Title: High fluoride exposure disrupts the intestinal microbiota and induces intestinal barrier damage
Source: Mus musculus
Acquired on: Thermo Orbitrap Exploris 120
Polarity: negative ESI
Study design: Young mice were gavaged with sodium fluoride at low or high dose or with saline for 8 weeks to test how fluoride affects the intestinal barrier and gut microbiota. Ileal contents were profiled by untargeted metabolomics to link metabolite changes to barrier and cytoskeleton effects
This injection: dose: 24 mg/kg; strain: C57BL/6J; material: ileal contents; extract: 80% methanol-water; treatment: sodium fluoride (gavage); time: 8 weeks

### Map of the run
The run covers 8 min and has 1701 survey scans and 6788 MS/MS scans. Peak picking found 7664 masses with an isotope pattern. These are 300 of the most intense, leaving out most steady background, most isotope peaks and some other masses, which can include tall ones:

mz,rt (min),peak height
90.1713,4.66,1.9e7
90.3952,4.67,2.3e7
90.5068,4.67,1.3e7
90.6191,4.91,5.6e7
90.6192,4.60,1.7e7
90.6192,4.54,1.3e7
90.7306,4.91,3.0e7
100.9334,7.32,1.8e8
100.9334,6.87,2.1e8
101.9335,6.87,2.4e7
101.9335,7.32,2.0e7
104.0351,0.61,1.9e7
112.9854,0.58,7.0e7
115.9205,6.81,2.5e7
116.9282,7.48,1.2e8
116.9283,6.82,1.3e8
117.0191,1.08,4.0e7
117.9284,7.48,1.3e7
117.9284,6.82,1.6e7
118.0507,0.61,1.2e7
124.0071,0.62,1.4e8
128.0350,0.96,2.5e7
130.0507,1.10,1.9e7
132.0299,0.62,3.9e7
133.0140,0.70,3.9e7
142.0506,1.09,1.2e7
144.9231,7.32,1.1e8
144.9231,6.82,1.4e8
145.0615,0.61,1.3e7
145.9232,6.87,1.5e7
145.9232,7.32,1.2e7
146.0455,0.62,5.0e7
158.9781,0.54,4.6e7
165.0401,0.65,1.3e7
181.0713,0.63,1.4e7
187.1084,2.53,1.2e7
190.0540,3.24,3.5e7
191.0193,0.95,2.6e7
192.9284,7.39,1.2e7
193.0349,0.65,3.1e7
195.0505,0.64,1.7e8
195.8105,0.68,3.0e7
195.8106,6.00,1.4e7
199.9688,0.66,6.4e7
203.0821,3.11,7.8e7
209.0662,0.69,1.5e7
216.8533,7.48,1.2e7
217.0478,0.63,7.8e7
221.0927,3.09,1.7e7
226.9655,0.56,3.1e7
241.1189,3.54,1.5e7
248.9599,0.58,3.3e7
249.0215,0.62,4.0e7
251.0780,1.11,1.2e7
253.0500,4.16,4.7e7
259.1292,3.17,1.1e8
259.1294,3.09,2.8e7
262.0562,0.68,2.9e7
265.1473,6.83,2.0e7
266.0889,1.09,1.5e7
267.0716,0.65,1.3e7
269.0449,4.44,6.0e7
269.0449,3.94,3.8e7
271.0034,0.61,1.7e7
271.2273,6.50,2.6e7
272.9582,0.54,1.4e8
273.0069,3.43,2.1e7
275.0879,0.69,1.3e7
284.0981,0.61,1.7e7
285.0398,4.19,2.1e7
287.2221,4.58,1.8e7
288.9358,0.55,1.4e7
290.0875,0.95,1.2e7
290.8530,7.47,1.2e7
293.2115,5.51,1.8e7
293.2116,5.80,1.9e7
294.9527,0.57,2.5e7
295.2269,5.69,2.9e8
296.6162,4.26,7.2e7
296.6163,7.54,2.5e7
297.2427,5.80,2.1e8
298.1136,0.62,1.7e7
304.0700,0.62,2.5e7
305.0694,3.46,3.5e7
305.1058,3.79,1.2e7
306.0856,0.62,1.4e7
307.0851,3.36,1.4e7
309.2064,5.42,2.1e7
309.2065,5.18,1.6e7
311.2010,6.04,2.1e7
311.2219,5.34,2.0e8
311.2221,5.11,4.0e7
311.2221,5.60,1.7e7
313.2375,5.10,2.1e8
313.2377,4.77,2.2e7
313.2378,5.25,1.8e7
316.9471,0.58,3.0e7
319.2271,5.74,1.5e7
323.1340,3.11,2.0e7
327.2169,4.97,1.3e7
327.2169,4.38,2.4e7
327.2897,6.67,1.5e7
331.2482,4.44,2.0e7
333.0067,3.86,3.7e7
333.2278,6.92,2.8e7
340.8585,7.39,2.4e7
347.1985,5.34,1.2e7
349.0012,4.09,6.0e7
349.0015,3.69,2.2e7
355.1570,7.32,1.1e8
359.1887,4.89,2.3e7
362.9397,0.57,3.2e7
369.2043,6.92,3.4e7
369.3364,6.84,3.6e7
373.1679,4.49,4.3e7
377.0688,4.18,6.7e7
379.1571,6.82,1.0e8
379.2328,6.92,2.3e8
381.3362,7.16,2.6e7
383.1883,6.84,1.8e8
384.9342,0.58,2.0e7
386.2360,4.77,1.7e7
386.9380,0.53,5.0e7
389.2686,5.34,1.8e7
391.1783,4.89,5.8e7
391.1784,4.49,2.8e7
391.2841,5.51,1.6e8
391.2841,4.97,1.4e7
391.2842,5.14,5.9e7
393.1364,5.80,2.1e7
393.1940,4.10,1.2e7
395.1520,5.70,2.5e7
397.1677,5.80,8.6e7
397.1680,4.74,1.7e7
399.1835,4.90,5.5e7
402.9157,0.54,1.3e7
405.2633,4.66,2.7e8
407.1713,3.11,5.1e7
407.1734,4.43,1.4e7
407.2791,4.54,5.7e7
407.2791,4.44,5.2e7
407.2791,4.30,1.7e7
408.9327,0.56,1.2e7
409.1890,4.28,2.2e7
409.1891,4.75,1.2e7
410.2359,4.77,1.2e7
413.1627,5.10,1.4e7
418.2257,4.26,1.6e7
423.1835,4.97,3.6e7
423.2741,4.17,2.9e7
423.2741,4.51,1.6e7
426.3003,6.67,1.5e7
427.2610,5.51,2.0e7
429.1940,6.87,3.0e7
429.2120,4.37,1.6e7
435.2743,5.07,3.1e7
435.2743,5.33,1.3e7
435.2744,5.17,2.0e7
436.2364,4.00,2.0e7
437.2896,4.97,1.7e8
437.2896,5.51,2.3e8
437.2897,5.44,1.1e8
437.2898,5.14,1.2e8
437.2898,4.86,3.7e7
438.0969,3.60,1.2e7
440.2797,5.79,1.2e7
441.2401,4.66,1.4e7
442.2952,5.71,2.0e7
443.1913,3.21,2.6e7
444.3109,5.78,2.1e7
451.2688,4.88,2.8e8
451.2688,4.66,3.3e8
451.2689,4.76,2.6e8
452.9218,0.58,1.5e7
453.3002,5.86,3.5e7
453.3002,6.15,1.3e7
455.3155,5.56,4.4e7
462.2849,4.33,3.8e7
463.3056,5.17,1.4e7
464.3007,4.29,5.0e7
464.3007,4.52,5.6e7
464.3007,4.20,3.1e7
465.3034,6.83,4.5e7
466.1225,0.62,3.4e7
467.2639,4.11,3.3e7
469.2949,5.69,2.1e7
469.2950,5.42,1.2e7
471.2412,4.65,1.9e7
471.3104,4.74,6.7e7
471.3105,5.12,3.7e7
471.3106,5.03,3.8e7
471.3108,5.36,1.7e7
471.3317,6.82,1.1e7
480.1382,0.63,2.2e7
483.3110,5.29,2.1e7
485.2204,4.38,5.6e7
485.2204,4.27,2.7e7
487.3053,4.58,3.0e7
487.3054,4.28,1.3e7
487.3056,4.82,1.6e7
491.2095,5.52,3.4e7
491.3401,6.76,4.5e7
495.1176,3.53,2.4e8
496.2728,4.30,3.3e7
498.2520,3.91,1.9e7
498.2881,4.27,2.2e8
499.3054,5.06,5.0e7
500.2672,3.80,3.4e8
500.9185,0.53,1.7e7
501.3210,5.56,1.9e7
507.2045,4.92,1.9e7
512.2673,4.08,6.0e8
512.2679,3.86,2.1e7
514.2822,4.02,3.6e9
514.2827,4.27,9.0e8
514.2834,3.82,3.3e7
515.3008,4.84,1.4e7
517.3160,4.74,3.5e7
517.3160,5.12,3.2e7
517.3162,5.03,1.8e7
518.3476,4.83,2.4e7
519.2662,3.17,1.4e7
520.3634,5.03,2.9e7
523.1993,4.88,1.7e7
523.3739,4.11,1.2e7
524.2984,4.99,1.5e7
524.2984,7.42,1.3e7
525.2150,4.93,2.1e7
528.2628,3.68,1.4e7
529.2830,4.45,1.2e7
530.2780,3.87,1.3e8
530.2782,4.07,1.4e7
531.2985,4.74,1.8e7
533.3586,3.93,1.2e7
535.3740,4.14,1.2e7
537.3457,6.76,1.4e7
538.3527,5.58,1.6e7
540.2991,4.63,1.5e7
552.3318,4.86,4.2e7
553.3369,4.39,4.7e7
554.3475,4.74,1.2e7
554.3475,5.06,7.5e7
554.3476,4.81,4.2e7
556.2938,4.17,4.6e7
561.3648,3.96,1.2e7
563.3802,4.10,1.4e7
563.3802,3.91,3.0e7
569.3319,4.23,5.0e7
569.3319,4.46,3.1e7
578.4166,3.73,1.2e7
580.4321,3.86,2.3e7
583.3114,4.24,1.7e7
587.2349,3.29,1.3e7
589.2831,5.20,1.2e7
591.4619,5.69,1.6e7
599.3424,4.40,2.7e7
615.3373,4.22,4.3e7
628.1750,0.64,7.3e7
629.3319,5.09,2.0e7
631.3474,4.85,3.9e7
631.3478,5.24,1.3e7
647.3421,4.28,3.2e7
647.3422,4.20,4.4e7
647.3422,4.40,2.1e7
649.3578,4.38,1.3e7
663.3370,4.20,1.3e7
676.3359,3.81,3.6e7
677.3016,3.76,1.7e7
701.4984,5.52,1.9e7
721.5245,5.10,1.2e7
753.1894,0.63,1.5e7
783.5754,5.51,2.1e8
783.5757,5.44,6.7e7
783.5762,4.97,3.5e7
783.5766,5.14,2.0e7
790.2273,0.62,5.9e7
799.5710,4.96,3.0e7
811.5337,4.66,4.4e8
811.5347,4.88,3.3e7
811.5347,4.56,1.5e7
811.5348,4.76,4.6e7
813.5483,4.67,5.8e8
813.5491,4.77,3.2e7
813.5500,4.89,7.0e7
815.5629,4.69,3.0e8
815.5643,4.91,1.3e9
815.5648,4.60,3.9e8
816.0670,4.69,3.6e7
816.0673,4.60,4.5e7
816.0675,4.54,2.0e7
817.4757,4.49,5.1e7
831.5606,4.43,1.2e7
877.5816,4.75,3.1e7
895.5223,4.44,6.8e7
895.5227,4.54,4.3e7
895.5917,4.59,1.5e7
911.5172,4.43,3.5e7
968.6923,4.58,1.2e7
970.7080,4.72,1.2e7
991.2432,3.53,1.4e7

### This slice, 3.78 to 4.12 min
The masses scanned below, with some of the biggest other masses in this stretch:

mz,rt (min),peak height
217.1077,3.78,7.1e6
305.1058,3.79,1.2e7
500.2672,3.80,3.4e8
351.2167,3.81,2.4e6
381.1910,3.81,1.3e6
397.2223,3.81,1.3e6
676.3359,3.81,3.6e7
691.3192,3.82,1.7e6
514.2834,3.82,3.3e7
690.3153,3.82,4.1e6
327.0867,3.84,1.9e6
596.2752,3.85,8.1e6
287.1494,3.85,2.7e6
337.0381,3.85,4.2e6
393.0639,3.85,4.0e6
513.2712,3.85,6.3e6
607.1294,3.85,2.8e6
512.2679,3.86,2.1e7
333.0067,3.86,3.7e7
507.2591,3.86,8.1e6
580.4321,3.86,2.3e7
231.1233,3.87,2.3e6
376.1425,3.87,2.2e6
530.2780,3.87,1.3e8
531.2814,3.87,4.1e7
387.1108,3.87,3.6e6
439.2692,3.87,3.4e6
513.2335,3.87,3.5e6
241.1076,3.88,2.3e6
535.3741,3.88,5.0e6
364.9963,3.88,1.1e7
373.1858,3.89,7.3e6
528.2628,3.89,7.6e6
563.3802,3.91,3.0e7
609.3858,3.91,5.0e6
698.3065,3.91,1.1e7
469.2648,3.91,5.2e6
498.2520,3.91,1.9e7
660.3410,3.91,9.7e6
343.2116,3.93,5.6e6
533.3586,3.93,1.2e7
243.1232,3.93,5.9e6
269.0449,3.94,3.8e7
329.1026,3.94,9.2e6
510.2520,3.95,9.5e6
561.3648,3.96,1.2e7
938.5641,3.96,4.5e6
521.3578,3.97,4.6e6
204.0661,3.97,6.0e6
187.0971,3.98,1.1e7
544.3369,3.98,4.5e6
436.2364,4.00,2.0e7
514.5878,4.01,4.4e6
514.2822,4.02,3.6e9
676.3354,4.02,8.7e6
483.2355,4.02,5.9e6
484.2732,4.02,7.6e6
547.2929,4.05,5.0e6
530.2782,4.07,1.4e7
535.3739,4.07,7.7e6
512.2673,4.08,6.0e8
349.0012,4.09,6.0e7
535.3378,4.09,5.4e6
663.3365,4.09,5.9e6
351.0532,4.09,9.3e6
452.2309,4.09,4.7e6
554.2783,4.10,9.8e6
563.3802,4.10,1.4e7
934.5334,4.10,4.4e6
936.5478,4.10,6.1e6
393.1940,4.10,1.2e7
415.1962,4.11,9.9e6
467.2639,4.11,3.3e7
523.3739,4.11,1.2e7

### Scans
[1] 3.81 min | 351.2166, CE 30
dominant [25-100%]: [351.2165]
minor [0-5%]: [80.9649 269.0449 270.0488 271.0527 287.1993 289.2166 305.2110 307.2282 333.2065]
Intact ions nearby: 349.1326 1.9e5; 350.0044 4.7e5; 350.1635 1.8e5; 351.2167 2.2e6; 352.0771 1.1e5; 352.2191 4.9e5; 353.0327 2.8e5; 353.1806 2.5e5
Best ion formula, uncertain: C20H31O5-.

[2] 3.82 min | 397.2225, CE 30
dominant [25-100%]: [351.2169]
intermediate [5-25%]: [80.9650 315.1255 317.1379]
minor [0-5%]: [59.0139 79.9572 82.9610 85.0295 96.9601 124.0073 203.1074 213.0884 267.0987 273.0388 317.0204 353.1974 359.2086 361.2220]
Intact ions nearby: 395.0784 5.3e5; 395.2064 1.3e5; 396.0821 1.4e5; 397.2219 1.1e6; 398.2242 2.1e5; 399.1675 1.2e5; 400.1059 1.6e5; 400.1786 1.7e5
The ion is C21H33O7-.
Peak formulas, by exact mass:
  351.2169 C20H31O5-
  317.1379 C18H21O5-

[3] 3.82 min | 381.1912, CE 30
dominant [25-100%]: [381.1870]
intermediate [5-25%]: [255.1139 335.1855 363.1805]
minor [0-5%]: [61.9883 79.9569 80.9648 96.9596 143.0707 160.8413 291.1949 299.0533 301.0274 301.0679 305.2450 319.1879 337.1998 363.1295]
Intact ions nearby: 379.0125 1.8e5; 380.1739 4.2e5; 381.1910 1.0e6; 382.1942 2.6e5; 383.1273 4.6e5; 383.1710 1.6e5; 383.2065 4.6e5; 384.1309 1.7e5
Losses from the precursor: H2O to 363.1805, CH2O2 to 335.1855. Formula candidates: C20H29O7-, score 0.97. Under C20H29O7-: fragments: 363.1805 C20H27O6-, 335.1855 C19H27O5-, 143.0707 C7H11O3-.

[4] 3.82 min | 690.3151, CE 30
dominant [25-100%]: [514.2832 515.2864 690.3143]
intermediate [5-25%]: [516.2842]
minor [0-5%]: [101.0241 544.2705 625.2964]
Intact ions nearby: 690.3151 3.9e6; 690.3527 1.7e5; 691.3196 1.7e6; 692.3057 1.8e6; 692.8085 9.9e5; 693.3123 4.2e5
C32H52NO13S-; most likely C32H53NO13S as [M-H]-. No structure assigned. This scan alone may not settle the call.
Peak formulas, by exact mass:
  690.3143 C32H52NO13S- precursor
  516.2842 C22H46NO10S-
  515.2864 C26H43O10-
  514.2832 C26H44NO7S-

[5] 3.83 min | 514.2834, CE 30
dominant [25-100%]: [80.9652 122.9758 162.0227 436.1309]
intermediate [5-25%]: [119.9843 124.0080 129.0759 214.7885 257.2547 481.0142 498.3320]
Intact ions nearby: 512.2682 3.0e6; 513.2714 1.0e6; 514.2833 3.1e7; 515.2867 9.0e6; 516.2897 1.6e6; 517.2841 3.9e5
Best ion formula, uncertain: C26H44NO7S-.
Peak formulas, by exact mass:
  162.0227 C5H8NO3S-
  124.0080 C2H6NO3S-
  122.9758 C2H3O4S-
  80.9652 HO3S-
Structure candidates for C26H45NO7S [M-H]-, most likely first:
  CC(CCC(=O)NCCS(=O)(=O)O)C1CCC2C3(O)CCC4CC(O)CCC4(C)C3CC(O)C12C: 20%
  taurohyocholic acid, CC(CCC(=O)NCCS(=O)(=O)O)C1CCC2C3C(O)C(O)C4CC(O)CCC4(C)C3CCC12C: 4%
  not listed: 76%

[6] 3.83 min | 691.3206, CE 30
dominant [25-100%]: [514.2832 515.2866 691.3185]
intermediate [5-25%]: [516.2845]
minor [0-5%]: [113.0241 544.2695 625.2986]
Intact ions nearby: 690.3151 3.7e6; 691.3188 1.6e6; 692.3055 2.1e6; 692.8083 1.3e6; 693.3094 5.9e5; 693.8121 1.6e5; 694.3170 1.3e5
C32H52NO13S-; most likely C32H53NO13S as [M-H]-. No structure assigned. What was isolated is the M+1 isotope of that ion.

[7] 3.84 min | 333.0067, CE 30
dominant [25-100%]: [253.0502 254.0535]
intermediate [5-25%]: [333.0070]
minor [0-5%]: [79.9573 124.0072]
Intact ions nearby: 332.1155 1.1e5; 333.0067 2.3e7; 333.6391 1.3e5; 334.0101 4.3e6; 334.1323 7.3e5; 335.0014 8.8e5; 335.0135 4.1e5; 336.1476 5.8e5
Best ion formula, uncertain: C15H9O7S-. This scan alone may not settle the call. Much of the strong signal is not assigned to this ion.

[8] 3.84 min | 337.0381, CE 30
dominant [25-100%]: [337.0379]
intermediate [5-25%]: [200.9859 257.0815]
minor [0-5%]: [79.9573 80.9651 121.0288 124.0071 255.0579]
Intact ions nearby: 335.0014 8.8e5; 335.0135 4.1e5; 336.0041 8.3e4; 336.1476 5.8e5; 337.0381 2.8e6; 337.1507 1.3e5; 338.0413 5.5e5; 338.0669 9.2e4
C15H13O7S-; most likely C15H14O7S as [M-H]-. No structure assigned.
Peak formulas, by exact mass:
  337.0379 C15H13O7S- precursor
  257.0815 C15H13O4-
  200.9859 C7H5O5S-
  121.0288 C7H5O2-
  80.9651 HO3S-

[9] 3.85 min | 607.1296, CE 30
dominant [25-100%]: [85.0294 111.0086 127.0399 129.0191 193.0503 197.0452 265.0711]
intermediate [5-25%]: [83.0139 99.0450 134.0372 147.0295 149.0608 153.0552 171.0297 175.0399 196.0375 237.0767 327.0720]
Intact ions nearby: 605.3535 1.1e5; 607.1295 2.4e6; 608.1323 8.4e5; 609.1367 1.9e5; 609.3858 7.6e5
C27H27O16-; most likely C27H28O16 as [M-H]-. No structure assigned.
Peak formulas, by exact mass:
  327.0720 C14H15O9-
  265.0711 C13H13O6-
  237.0767 C12H13O5-
  197.0452 C9H9O5-
  193.0503 C10H9O4-
  175.0399 C10H7O3-
  171.0297 C7H7O5-
  153.0552 C8H9O3-
  149.0608 C9H9O2-
  147.0295 C5H7O5-
  129.0191 C5H5O4-
  127.0399 C6H7O3-
  111.0086 C5H3O3-
  99.0450 C5H7O2-
  85.0294 C4H5O2-
  83.0139 C4H3O2-

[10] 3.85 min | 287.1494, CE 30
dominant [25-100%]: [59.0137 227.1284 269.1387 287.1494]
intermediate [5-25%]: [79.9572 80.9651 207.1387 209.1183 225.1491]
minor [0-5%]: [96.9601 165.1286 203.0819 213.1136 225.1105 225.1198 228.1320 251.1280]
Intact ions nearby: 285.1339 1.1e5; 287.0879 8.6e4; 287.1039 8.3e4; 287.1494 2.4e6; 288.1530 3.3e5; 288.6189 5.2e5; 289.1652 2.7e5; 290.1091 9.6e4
The ion is C14H23O6-.
Peak formulas, by exact mass:
  287.1494 C14H23O6- precursor
  269.1387 C14H21O5-
  227.1284 C12H19O4-
  225.1491 C13H21O3-
  209.1183 C12H17O3-
  207.1387 C13H19O2-
  59.0137 C2H3O2-

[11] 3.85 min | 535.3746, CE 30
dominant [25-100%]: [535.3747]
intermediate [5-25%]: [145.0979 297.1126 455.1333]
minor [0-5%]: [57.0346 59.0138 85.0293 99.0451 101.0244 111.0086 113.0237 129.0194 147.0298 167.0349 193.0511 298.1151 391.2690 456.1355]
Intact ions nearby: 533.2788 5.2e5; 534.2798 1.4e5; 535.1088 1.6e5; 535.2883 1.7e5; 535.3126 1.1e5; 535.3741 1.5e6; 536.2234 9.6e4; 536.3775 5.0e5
Best ion formula, uncertain: C30H51N2O6-. This scan alone may not settle the call.
Peak formulas, by exact mass:
  535.3747 C30H51N2O6- precursor
  193.0511 C10H9O4-
  167.0349 C8H7O4-
  147.0298 C5H7O5-
  145.0979 C6H13N2O2-
  129.0194 C5H5O4-
  113.0237 C5H5O3-
  111.0086 C5H3O3-
  101.0244 C4H5O3-
  99.0451 C5H7O2-
  85.0293 C4H5O2-
  59.0138 C2H3O2-
  57.0346 C3H5O-

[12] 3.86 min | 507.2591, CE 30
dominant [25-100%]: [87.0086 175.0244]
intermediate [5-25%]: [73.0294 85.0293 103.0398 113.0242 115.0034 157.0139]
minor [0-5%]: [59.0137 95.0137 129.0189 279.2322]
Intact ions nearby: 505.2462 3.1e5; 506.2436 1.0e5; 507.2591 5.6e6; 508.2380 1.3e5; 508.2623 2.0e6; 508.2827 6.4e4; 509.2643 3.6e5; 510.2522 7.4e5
C27H39O9-; most likely C27H40O9 as [M-H]-. No structure assigned. This scan alone may not settle the call.
Peak formulas, by exact mass:
  175.0244 C6H7O6-
  157.0139 C6H5O5-
  115.0034 C4H3O4-
  113.0242 C5H5O3-
  103.0398 C4H7O3-
  87.0086 C3H3O3-
  85.0293 C4H5O2-
  73.0294 C3H5O2-

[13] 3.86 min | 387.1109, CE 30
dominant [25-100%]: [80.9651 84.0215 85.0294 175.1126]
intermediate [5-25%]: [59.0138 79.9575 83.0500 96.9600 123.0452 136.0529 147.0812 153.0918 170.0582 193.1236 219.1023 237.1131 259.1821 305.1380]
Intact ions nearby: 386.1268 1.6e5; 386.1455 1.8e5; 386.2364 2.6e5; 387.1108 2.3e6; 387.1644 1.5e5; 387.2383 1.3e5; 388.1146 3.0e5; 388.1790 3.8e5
Formula only (level 4): ion C17H23O8S-; adduct uncertain.
Peak formulas, by exact mass:
  305.1380 C17H21O5-
  237.1131 C13H17O4-
  219.1023 C13H15O3-
  193.1236 C12H17O2-
  175.1126 C12H15O-
  153.0918 C9H13O2-
  147.0812 C10H11O-
  136.0529 C8H8O2-•
  123.0452 C7H7O2-
  96.9600 HO4S-
  85.0294 C4H5O2-
  83.0500 C5H7O-
  80.9651 HO3S-
  59.0138 C2H3O2-

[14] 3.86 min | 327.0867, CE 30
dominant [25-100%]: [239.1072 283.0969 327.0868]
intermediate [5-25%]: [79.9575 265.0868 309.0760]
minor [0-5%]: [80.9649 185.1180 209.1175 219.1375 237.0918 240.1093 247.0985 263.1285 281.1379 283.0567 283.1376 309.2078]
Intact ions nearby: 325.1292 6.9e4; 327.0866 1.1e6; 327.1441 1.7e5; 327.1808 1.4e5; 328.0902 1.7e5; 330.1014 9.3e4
C18H15O6-; most likely C18H16O6 as [M-H]-. No structure assigned.
Peak formulas, by exact mass:
  327.0868 C18H15O6- precursor
  309.0760 C18H13O5-
  283.0969 C17H15O4-
  265.0868 C17H13O3-
  239.1072 C16H15O2-
  237.0918 C16H13O2-
Structure candidates for C18H16O6 [M-H]-, most likely first:
  2,4-bis(4-hydroxyphenyl)cyclobutane-1,3-dicarboxylic acid, O=C(O)C1C(c2ccc(O)cc2)C(C(=O)O)C1c1ccc(O)cc1: 28%
  O=C(O)C1C(C(=O)O)C(c2ccc(O)cc2)C1c1ccc(O)cc1: 8%
  2,4-bis(3-hydroxyphenyl)cyclobutane-1,3-dicarboxylic acid, O=C(O)C1C(c2cccc(O)c2)C(C(=O)O)C1c1cccc(O)c1: 6%
  2,4-bis(2-hydroxyphenyl)cyclobutane-1,3-dicarboxylic acid, O=C(O)C1C(c2ccccc2O)C(C(=O)O)C1c1ccccc1O: 4%
  not listed: 54%

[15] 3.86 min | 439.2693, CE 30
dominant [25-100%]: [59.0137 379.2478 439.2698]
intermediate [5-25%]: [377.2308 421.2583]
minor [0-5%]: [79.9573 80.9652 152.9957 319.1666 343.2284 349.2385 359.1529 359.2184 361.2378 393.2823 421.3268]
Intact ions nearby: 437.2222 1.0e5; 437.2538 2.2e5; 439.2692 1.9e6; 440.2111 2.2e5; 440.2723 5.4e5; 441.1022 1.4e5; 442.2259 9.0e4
The ion is C24H39O7-.
Peak formulas, by exact mass:
  439.2698 C24H39O7- precursor
  421.2583 C24H37O6-
  379.2478 C22H35O5-
  361.2378 C22H33O4-
  59.0137 C2H3O2-

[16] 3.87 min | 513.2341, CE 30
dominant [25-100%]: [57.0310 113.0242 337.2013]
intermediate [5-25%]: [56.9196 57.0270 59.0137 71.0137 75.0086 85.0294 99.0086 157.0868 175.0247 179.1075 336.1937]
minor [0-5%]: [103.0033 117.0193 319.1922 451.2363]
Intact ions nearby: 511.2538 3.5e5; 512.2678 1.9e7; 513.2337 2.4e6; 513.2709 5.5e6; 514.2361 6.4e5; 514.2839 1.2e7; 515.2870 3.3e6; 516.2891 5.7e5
The ion is C25H37O11-.
Peak formulas, by exact mass:
  337.2013 C19H29O5-
  336.1937 C19H28O5-•
  179.1075 C11H15O2-
  175.0247 C6H7O6-
  157.0868 C8H13O3-
  117.0193 C4H5O4-
  113.0242 C5H5O3-
  103.0033 C3H3O4-
  99.0086 C4H3O3-
  85.0294 C4H5O2-
  75.0086 C2H3O3-
  71.0137 C3H3O2-
  59.0137 C2H3O2-

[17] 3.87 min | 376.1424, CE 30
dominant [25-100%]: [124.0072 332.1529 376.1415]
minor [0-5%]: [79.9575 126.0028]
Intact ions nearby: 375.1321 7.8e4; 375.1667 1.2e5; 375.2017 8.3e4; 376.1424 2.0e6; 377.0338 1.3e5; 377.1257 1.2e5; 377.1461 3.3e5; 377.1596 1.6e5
Best ion formula, uncertain: C16H26NO7S-. This scan alone may not settle the call.
Peak formulas, by exact mass:
  376.1415 C16H26NO7S- precursor
  332.1529 C15H26NO5S-
  124.0072 C2H6NO3S-

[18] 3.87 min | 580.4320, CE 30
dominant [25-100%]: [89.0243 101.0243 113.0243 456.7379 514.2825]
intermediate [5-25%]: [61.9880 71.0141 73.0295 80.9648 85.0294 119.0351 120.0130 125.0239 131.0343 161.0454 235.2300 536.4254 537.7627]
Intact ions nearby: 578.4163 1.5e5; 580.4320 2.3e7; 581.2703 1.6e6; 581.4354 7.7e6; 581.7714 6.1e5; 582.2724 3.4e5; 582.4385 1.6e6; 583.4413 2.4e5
By mass alone: 161.0454 C6H9O5-, 125.0239 C6H5O3-, 119.0351 C4H7O4-, 113.0243 C5H5O3-, 101.0243 C4H5O3-, 89.0243 C3H5O3-, 85.0294 C4H5O2-, 73.0295 C3H5O2-, 71.0141 C3H3O2-. Commonly read as 113.0243 (hexuronic acid or hexose fragment), 89.0243 (lactate), though other structures fit.

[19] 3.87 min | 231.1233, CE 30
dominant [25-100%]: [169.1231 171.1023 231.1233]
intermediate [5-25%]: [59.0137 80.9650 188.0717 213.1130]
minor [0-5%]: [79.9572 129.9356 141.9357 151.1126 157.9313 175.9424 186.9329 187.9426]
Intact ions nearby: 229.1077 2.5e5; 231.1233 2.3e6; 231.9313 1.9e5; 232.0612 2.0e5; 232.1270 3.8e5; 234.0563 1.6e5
The ion is C11H19O5-. Class: Hydroxy acids and derivatives.
Peak formulas, by exact mass:
  231.1233 C11H19O5- precursor
  213.1130 C11H17O4-
  171.1023 C9H15O3-
  169.1231 C10H17O2-
  59.0137 C2H3O2-

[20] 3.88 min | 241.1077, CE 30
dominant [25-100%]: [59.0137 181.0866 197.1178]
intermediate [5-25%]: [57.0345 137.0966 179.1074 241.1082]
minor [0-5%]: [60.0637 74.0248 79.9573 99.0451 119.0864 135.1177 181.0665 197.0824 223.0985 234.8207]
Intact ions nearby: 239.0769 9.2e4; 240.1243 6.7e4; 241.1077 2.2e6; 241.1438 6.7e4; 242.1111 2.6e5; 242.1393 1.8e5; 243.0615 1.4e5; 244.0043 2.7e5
The ion is C12H17O5-.
Peak formulas, by exact mass:
  241.1082 C12H17O5- precursor
  197.1178 C11H17O3-
  181.0866 C10H13O3-
  179.1074 C11H15O2-
  137.0966 C9H13O-
  59.0137 C2H3O2-
  57.0345 C3H5O-

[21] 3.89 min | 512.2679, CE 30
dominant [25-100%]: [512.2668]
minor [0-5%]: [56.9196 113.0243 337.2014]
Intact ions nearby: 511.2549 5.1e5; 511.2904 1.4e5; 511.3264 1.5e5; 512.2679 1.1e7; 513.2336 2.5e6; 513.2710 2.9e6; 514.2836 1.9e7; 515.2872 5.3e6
Best ion formula, uncertain: C26H42NO7S-. Another ion of the same compound would help confirm this.

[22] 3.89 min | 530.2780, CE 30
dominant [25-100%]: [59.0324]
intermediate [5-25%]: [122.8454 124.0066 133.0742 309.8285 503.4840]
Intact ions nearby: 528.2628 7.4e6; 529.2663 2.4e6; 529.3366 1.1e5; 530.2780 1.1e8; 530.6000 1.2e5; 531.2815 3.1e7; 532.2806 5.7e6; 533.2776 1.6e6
Best ion formula, uncertain: C26H44NO8S-. This scan alone may not settle the call. Much of the strong signal is not assigned to this ion.

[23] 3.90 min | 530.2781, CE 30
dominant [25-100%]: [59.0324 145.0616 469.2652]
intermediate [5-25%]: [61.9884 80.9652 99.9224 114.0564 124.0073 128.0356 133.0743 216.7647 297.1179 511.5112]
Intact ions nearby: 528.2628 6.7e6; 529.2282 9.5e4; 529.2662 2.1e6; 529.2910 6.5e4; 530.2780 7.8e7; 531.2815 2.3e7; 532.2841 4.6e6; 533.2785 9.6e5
Best ion formula, uncertain: C26H44NO8S-. This scan alone may not settle the call.

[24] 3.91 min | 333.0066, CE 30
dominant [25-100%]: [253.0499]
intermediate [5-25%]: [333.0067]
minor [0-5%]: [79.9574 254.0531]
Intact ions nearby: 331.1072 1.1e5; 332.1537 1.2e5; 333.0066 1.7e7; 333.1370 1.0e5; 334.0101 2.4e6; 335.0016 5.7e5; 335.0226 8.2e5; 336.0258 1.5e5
C15H9O7S-; most likely C15H10O7S as [M-H]-. No structure assigned.
Peak formulas, by exact mass:
  333.0067 C15H9O7S- precursor
  253.0499 C15H9O4-
Structure candidates for C15H10O7S [M-H]-, most likely first:
  Daidzein 4'-sulfate, O=c1c(-c2ccc(OS(=O)(=O)O)cc2)coc2cc(O)ccc12: 10%
  [3-(4-hydroxyphenyl)-4-oxochromen-7-yl] hydrogen sulfate, O=c1c(-c2ccc(O)cc2)coc2cc(OS(=O)(=O)O)ccc12: 3%
  not listed: 87%

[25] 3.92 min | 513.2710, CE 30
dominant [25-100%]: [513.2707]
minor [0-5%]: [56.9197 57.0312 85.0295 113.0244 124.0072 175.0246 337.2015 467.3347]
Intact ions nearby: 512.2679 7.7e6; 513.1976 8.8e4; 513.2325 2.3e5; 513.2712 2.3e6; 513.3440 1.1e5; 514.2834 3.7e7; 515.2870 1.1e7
Best ion formula, uncertain: C26H41O10-. Another ion of the same compound would help confirm this.

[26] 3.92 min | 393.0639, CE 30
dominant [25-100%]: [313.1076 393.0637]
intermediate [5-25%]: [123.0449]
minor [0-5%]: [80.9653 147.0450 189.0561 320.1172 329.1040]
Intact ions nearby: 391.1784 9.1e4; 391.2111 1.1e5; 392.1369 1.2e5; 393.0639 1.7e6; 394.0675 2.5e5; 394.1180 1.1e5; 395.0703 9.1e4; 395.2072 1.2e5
C18H17O8S-; most likely C18H18O8S as [M-H]-. No structure assigned.
Peak formulas, by exact mass:
  393.0637 C18H17O8S- precursor
  313.1076 C18H17O5-
  123.0449 C7H7O2-

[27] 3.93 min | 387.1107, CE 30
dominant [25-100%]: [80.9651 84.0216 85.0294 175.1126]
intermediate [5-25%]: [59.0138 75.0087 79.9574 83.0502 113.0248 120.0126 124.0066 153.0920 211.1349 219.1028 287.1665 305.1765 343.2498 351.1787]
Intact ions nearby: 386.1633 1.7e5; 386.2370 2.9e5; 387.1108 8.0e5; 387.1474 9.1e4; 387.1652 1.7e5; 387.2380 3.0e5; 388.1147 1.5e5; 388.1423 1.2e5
By mass alone: 153.0920 C9H13O2-, 85.0294 C4H5O2-, 83.0502 C5H7O-, 75.0087 C2H3O3-, 59.0138 C2H3O2-. Formula candidates: C17H23O8S-, score 0.13.

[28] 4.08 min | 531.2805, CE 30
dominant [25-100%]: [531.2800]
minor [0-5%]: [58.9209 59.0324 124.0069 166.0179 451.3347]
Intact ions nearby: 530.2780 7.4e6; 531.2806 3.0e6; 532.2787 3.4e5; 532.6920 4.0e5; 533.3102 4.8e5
Best ion formula, uncertain: C26H44NO8S-. What was isolated is the M+1 isotope of that ion.

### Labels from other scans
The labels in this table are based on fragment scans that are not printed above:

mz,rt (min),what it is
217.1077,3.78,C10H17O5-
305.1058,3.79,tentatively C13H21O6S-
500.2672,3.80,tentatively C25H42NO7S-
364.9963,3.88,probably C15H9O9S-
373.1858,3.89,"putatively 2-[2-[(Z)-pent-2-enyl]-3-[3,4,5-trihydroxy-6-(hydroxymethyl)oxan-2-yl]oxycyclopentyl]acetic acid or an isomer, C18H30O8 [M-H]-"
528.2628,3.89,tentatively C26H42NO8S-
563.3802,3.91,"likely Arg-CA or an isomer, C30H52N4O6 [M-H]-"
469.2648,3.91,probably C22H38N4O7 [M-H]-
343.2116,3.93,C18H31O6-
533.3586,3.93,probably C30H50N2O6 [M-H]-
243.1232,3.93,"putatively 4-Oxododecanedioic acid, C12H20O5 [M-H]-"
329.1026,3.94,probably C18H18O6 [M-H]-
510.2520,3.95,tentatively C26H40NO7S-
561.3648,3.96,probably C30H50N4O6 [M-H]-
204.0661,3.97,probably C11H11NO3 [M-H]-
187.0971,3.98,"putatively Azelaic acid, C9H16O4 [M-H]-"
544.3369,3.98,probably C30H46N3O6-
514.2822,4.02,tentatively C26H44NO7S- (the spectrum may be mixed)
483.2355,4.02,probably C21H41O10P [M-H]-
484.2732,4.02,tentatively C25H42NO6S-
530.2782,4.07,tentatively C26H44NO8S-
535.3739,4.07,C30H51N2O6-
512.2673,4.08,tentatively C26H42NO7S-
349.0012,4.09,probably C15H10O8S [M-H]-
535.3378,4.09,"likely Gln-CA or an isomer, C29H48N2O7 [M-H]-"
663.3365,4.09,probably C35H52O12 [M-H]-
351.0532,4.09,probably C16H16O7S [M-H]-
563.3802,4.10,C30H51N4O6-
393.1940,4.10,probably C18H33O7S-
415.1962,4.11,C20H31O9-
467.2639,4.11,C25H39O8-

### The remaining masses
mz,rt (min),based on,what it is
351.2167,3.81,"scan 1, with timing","C20H31O5-, probably an in-source fragment of the molecule that gives 397.2223 (C21H33O7-)"
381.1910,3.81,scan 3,unassigned
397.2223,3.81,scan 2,C21H33O7-
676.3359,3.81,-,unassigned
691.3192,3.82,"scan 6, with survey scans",probably an isotope peak of 690.3153
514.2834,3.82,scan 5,tentatively C26H44NO7S-
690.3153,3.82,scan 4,probably C32H53NO13S [M-H]-
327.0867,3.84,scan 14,probably C18H16O6 [M-H]-
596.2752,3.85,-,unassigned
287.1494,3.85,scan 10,C14H23O6-
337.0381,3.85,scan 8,probably C15H14O7S [M-H]-
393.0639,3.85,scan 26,probably C18H18O8S [M-H]-
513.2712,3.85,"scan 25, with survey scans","probably an isotope peak of 512.2679, and not the ion that its scan alone suggests"
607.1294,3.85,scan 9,probably C27H28O16 [M-H]-
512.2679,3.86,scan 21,tentatively C26H42NO7S-
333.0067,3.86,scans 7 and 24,probably C15H10O7S [M-H]-
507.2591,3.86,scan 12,probably C27H40O9 [M-H]-
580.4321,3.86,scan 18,unassigned
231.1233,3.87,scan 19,C11H19O5-
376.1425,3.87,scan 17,tentatively C16H26NO7S-
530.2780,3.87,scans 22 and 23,tentatively C26H44NO8S- (the spectrum may be mixed)
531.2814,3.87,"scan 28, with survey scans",probably an isotope peak of 530.2780
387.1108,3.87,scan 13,C17H23O8S-
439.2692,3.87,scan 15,C24H39O7-
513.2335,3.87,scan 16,C25H37O11-
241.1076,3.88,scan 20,C12H17O5-
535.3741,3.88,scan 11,tentatively C30H51N2O6-
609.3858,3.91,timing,probably [M+HCOO]- of the molecule that gives 563.3802 (likely Arg-CA or an isomer)
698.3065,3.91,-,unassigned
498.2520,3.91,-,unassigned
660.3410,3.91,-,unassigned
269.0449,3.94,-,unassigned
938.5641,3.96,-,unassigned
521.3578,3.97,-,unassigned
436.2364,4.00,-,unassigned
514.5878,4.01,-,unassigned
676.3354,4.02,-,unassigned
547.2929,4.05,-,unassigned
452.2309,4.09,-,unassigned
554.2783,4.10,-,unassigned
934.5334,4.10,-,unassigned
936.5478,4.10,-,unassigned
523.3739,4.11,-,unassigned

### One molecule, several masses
- At 3.91 min, 2 masses probably come from one molecule, likely Arg-CA or an isomer (C30H52N4O6): 563.3802 [M-H]- and 609.3858 [M+HCOO]-.